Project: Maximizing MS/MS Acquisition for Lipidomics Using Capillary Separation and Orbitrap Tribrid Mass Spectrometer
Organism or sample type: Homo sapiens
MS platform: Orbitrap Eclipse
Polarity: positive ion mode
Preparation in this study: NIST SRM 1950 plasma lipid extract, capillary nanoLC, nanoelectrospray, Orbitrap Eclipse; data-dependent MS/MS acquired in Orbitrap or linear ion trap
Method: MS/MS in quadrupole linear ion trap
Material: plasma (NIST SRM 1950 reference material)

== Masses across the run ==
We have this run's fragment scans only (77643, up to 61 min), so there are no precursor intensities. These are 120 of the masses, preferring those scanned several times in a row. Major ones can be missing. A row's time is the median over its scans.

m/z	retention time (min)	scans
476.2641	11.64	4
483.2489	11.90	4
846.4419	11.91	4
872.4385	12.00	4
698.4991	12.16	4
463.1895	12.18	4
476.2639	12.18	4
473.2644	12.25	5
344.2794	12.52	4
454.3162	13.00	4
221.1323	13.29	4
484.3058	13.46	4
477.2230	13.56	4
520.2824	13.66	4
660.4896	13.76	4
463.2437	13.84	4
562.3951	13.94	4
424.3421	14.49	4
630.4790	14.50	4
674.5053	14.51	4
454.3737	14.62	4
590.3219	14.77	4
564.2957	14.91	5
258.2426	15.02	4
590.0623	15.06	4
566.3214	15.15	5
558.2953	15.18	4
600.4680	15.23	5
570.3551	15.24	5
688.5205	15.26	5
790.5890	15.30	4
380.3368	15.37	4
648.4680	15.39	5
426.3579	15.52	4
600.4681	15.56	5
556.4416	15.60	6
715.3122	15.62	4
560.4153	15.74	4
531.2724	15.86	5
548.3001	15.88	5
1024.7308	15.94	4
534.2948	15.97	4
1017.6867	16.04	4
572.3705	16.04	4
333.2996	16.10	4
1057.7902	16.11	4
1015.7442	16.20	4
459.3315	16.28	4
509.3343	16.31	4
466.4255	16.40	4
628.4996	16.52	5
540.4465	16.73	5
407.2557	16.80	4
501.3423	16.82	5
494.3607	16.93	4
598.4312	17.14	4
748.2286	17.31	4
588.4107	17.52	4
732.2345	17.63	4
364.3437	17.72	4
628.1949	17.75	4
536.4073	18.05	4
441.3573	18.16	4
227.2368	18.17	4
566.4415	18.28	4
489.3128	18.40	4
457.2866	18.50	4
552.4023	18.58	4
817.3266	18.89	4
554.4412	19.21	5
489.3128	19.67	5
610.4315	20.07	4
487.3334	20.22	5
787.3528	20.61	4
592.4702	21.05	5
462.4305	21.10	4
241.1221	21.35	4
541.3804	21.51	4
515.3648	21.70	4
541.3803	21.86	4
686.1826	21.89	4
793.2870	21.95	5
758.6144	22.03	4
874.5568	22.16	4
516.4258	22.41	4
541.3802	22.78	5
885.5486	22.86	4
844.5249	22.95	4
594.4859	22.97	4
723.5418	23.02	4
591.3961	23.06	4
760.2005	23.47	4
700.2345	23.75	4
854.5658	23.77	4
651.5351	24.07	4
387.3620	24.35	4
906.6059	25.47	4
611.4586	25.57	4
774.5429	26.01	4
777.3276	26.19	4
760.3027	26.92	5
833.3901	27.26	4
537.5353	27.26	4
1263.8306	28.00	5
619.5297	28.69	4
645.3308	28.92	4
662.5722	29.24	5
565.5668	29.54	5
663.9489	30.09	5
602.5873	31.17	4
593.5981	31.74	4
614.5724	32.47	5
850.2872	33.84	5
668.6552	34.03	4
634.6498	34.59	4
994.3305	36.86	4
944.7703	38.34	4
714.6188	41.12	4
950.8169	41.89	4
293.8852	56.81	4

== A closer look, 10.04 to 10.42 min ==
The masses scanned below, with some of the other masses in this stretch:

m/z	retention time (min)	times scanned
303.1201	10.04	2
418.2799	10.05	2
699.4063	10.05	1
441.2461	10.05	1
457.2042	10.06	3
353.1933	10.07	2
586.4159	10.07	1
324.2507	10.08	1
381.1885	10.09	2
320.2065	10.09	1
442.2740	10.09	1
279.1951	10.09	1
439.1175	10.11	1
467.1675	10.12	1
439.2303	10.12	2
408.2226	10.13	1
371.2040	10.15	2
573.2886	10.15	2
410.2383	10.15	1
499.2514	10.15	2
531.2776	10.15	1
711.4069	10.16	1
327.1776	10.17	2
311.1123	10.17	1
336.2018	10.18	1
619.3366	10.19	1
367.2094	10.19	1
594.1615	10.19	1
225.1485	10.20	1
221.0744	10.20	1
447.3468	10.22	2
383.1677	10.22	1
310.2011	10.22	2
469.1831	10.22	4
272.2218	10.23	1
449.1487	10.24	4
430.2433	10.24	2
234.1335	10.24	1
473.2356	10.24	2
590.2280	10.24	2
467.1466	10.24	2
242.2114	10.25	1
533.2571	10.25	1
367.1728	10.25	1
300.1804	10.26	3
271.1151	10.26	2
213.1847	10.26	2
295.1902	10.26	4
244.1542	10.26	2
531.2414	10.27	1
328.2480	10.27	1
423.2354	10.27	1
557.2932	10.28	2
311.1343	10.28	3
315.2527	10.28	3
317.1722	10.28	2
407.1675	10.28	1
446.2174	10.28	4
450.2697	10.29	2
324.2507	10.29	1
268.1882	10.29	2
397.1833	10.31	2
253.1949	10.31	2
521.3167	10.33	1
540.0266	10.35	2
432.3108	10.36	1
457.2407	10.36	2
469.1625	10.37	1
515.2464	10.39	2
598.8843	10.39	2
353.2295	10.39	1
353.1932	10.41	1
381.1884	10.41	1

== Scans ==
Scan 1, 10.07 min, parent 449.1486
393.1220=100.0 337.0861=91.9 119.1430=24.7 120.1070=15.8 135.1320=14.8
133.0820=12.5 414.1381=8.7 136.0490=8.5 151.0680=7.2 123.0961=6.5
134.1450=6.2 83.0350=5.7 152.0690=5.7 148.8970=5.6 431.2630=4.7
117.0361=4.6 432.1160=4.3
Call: Unknown.

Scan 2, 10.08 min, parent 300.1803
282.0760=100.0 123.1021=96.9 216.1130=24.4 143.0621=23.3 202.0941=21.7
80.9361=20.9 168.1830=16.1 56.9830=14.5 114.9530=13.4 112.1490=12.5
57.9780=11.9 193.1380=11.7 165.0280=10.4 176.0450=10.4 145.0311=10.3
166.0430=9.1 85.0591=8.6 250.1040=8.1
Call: Best ion formula, uncertain: C15H26NO5+. This scan alone may not settle the call. Some main peaks are unassigned, so the spectrum may be mixed.

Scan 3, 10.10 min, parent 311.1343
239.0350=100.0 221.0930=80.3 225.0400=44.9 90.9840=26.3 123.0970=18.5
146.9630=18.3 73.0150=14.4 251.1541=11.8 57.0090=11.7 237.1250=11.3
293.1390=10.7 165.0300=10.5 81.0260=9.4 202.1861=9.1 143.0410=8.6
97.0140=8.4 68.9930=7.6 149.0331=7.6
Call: Reads as siloxane background ion. This scan alone may not settle the call. Estimated probability 0.93.

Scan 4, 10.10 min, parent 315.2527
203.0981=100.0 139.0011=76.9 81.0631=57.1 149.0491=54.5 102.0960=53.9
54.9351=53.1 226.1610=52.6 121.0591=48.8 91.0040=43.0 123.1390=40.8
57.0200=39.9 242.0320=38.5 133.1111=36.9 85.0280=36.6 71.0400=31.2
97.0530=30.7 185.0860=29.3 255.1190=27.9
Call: No confident match or formula.

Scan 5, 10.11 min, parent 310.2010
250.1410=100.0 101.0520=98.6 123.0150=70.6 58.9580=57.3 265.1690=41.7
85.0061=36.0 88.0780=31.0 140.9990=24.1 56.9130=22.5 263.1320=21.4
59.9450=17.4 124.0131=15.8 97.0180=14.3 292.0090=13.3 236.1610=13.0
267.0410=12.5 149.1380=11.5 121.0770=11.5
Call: Best ion formula, uncertain: C17H28NO4+. Some main peaks are unassigned, so the spectrum may be mixed.

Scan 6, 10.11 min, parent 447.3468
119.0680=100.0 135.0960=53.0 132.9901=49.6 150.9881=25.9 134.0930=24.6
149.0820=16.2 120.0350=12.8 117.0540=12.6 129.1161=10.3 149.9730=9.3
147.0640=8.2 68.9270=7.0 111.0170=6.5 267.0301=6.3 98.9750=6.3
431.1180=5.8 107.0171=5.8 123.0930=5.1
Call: Not annotated.

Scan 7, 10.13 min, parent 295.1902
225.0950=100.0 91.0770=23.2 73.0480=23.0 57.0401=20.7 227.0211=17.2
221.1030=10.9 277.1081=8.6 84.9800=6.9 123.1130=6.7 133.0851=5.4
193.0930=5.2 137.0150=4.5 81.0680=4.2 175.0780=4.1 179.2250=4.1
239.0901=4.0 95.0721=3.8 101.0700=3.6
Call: Reads as siloxane background ion. This scan alone may not settle the call. Estimated probability 0.93.

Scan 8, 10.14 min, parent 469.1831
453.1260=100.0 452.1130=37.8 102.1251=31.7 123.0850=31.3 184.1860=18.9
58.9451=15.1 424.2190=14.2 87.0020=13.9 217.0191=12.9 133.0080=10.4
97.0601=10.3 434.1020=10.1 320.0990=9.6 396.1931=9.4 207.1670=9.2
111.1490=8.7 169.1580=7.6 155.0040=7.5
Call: Best ion formula, uncertain: C24H30NaO8+. Another ion of the same compound would help confirm this. Some main peaks are unassigned, so the spectrum may be mixed.

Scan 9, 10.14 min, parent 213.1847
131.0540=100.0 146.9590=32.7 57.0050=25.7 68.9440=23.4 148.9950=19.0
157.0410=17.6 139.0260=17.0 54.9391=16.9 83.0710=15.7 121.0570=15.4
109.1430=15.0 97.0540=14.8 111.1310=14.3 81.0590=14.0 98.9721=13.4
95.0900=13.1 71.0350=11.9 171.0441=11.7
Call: Best ion formula, uncertain: C13H25O2+.

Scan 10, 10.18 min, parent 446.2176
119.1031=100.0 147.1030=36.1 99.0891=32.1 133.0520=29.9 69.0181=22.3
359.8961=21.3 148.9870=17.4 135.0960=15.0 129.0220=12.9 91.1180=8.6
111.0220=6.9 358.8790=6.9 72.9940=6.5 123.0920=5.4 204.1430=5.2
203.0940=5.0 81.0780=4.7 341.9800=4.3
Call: Best ion formula, uncertain: C24H32NO7+. This scan alone may not settle the call. Some main peaks are unassigned, so the spectrum may be mixed.

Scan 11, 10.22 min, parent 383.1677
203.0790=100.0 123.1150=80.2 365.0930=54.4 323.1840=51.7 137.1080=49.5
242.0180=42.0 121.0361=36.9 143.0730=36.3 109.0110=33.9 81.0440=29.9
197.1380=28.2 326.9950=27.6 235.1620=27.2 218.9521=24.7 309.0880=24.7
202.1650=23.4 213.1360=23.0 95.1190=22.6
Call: Unassigned.

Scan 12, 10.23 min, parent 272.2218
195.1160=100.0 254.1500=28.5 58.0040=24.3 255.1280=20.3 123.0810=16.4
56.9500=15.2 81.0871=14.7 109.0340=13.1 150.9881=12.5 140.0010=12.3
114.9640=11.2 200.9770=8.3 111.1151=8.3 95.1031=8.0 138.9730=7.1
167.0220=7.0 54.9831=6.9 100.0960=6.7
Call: Best ion formula, uncertain: C15H30NO3+. Some main peaks are unassigned, so the spectrum may be mixed.

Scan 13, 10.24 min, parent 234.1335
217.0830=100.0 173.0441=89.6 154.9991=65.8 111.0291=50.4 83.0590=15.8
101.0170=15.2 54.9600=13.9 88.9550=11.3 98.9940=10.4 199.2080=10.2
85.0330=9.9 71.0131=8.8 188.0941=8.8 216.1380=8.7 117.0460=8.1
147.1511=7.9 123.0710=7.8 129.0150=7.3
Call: Not annotated.

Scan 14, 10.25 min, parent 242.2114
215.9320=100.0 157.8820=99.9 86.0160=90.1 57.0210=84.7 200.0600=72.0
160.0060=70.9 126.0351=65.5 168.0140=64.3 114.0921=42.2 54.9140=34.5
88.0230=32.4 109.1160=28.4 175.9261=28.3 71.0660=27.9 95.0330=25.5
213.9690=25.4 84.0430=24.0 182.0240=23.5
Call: Best ion formula, uncertain: C14H28NO2+.

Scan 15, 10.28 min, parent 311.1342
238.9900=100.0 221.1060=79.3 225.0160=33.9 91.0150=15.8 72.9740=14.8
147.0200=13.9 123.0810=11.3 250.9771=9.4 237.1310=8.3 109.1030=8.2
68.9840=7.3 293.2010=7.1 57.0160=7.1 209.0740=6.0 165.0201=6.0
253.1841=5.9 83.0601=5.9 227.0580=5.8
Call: Reads as siloxane background ion. This scan alone may not settle the call. Estimated probability 0.93.

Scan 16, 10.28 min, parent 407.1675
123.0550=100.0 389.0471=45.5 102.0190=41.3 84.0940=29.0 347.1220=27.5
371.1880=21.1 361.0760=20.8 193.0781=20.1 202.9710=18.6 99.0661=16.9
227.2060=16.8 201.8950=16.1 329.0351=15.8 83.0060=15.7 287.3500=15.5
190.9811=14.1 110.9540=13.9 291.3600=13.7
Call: Unknown.

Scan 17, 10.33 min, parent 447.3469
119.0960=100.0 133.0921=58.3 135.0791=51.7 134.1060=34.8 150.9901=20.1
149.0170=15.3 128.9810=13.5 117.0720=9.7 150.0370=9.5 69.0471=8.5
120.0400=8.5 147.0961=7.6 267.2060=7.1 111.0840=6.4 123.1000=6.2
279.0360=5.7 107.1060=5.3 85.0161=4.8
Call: Best ion formula, uncertain: C28H47O4+. This scan alone may not settle the call. Some main peaks are unassigned, so the spectrum may be mixed.

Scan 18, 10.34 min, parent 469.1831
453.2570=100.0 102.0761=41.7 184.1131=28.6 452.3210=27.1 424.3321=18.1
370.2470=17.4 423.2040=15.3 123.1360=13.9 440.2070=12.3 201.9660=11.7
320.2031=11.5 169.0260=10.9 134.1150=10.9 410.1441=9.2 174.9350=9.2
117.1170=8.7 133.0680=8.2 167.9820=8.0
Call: Composition C24H30NaO8+; not identified further. Another ion of the same compound would help confirm this. Some main peaks are unassigned, so the spectrum may be mixed.

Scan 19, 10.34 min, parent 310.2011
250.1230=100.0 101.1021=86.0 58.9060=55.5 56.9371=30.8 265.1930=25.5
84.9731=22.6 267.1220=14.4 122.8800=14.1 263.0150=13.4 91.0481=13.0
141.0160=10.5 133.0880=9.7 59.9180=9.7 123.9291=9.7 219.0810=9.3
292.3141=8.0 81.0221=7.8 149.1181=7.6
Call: Best ion formula, uncertain: C17H28NO4+. This scan alone may not settle the call. Some main peaks are unassigned, so the spectrum may be mixed.

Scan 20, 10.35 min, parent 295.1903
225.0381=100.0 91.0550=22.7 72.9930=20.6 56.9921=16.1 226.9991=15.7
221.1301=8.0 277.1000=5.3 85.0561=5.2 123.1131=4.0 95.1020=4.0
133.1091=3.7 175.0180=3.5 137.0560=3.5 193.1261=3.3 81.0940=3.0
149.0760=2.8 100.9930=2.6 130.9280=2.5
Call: Reads as siloxane background ion. This scan alone may not settle the call. Estimated probability 0.93.

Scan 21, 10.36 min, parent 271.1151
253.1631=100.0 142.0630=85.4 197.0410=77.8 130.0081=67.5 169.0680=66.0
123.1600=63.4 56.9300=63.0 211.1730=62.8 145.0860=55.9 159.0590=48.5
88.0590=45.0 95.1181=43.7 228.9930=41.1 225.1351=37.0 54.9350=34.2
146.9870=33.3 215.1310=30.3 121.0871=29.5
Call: Unassigned.

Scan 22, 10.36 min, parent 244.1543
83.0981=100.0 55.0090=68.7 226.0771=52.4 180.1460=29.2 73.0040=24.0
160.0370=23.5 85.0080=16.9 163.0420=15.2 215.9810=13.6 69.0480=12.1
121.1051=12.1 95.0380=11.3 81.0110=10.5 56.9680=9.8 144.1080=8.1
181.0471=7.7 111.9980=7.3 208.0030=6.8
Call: Best ion formula, uncertain: C12H22NO4+. Some main peaks are unassigned, so the spectrum may be mixed.

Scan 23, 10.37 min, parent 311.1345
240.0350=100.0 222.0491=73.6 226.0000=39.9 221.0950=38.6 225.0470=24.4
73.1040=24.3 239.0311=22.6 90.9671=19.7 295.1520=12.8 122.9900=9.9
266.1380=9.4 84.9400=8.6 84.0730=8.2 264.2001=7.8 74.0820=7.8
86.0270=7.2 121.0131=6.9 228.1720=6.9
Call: Reads as siloxane background ion. This scan alone may not settle the call. Estimated probability 0.93.

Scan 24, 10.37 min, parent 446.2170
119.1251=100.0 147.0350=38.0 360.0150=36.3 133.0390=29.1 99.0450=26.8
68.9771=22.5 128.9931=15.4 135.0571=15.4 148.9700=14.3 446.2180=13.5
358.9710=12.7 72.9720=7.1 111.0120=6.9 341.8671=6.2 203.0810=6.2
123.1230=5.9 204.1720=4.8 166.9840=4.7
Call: Best ion formula, uncertain: C24H32NO7+. This scan alone may not settle the call. Some main peaks are unassigned, so the spectrum may be mixed.

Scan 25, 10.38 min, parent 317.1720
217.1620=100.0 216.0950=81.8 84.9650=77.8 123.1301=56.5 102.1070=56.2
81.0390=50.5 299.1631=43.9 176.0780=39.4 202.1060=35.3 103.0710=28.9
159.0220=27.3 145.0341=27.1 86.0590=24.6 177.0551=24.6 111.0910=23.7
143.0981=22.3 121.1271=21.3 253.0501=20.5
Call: Not annotated.

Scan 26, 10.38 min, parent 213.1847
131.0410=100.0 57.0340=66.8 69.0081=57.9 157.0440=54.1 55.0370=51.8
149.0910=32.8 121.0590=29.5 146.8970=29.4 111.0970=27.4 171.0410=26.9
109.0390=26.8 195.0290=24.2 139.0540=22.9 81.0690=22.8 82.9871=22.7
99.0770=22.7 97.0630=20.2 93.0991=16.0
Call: Best ion formula, uncertain: C13H25O2+. Some main peaks are unassigned, so the spectrum may be mixed.

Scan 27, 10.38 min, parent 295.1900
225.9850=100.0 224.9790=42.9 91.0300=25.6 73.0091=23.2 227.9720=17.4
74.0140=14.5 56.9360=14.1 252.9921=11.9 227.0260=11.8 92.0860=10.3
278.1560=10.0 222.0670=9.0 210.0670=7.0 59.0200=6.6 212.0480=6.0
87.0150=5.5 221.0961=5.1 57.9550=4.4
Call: Reads as siloxane background ion. This scan alone may not settle the call. Estimated probability 0.93.

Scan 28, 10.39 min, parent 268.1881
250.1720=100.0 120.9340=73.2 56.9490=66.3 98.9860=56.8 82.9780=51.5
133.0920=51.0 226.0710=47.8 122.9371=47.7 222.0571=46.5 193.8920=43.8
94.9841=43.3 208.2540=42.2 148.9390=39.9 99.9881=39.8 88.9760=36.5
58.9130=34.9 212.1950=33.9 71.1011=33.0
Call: No annotation.

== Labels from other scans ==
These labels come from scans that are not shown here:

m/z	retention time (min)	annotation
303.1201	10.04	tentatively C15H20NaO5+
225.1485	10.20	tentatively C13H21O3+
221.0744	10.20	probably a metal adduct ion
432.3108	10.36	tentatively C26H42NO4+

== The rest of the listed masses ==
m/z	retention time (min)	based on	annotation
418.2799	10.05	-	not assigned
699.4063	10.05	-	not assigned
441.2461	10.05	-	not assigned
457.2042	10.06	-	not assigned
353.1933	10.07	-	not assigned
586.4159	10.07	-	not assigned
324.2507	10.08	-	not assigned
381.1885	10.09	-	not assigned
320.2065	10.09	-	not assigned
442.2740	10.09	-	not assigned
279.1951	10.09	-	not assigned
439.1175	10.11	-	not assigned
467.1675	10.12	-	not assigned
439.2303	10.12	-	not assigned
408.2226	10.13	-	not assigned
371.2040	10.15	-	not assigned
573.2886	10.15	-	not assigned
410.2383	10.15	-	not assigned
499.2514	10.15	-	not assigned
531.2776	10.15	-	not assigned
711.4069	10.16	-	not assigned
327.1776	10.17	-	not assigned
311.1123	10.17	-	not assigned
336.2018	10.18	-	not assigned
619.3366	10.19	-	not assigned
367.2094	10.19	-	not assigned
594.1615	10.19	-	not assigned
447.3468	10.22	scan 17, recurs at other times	tentatively C28H47O4+ (the spectrum may be mixed) (perhaps background, or a peak's tail)
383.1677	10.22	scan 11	not assigned
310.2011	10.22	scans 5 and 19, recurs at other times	tentatively C17H28NO4+ (the spectrum may be mixed) (perhaps background, or a peak's tail)
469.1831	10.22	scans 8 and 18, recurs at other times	tentatively C24H30NaO8+ (the spectrum may be mixed) (perhaps background, or a peak's tail)
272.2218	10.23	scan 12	tentatively C15H30NO3+ (the spectrum may be mixed)
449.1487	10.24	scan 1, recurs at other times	not assigned (perhaps background, or a peak's tail)
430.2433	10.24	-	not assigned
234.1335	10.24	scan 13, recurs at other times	not assigned (perhaps background, or a peak's tail)
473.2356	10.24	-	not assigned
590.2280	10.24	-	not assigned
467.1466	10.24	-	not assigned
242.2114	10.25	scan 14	tentatively C14H28NO2+
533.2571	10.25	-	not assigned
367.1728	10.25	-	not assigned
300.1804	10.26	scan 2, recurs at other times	tentatively C15H26NO5+ (the spectrum may be mixed) (perhaps background, or a peak's tail)
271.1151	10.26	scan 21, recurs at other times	not assigned (perhaps background, or a peak's tail)
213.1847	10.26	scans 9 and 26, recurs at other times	tentatively C13H25O2+ (perhaps background, or a peak's tail)
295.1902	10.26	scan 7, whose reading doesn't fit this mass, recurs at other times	not assigned (perhaps background, or a peak's tail)
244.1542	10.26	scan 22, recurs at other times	tentatively C12H22NO4+ (the spectrum may be mixed) (perhaps background, or a peak's tail)
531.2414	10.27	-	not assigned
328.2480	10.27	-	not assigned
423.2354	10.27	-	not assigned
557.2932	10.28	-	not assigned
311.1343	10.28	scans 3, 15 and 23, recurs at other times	probably a siloxane background ion (perhaps background, or a peak's tail)
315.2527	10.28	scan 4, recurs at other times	not assigned (perhaps background, or a peak's tail)
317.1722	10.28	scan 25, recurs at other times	not assigned (perhaps background, or a peak's tail)
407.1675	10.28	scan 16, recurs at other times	not assigned (perhaps background, or a peak's tail)
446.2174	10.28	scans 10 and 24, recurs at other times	tentatively C24H32NO7+ (the spectrum may be mixed) (perhaps background, or a peak's tail)
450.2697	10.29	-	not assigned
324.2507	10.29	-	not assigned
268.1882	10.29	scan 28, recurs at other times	not assigned (perhaps background, or a peak's tail)
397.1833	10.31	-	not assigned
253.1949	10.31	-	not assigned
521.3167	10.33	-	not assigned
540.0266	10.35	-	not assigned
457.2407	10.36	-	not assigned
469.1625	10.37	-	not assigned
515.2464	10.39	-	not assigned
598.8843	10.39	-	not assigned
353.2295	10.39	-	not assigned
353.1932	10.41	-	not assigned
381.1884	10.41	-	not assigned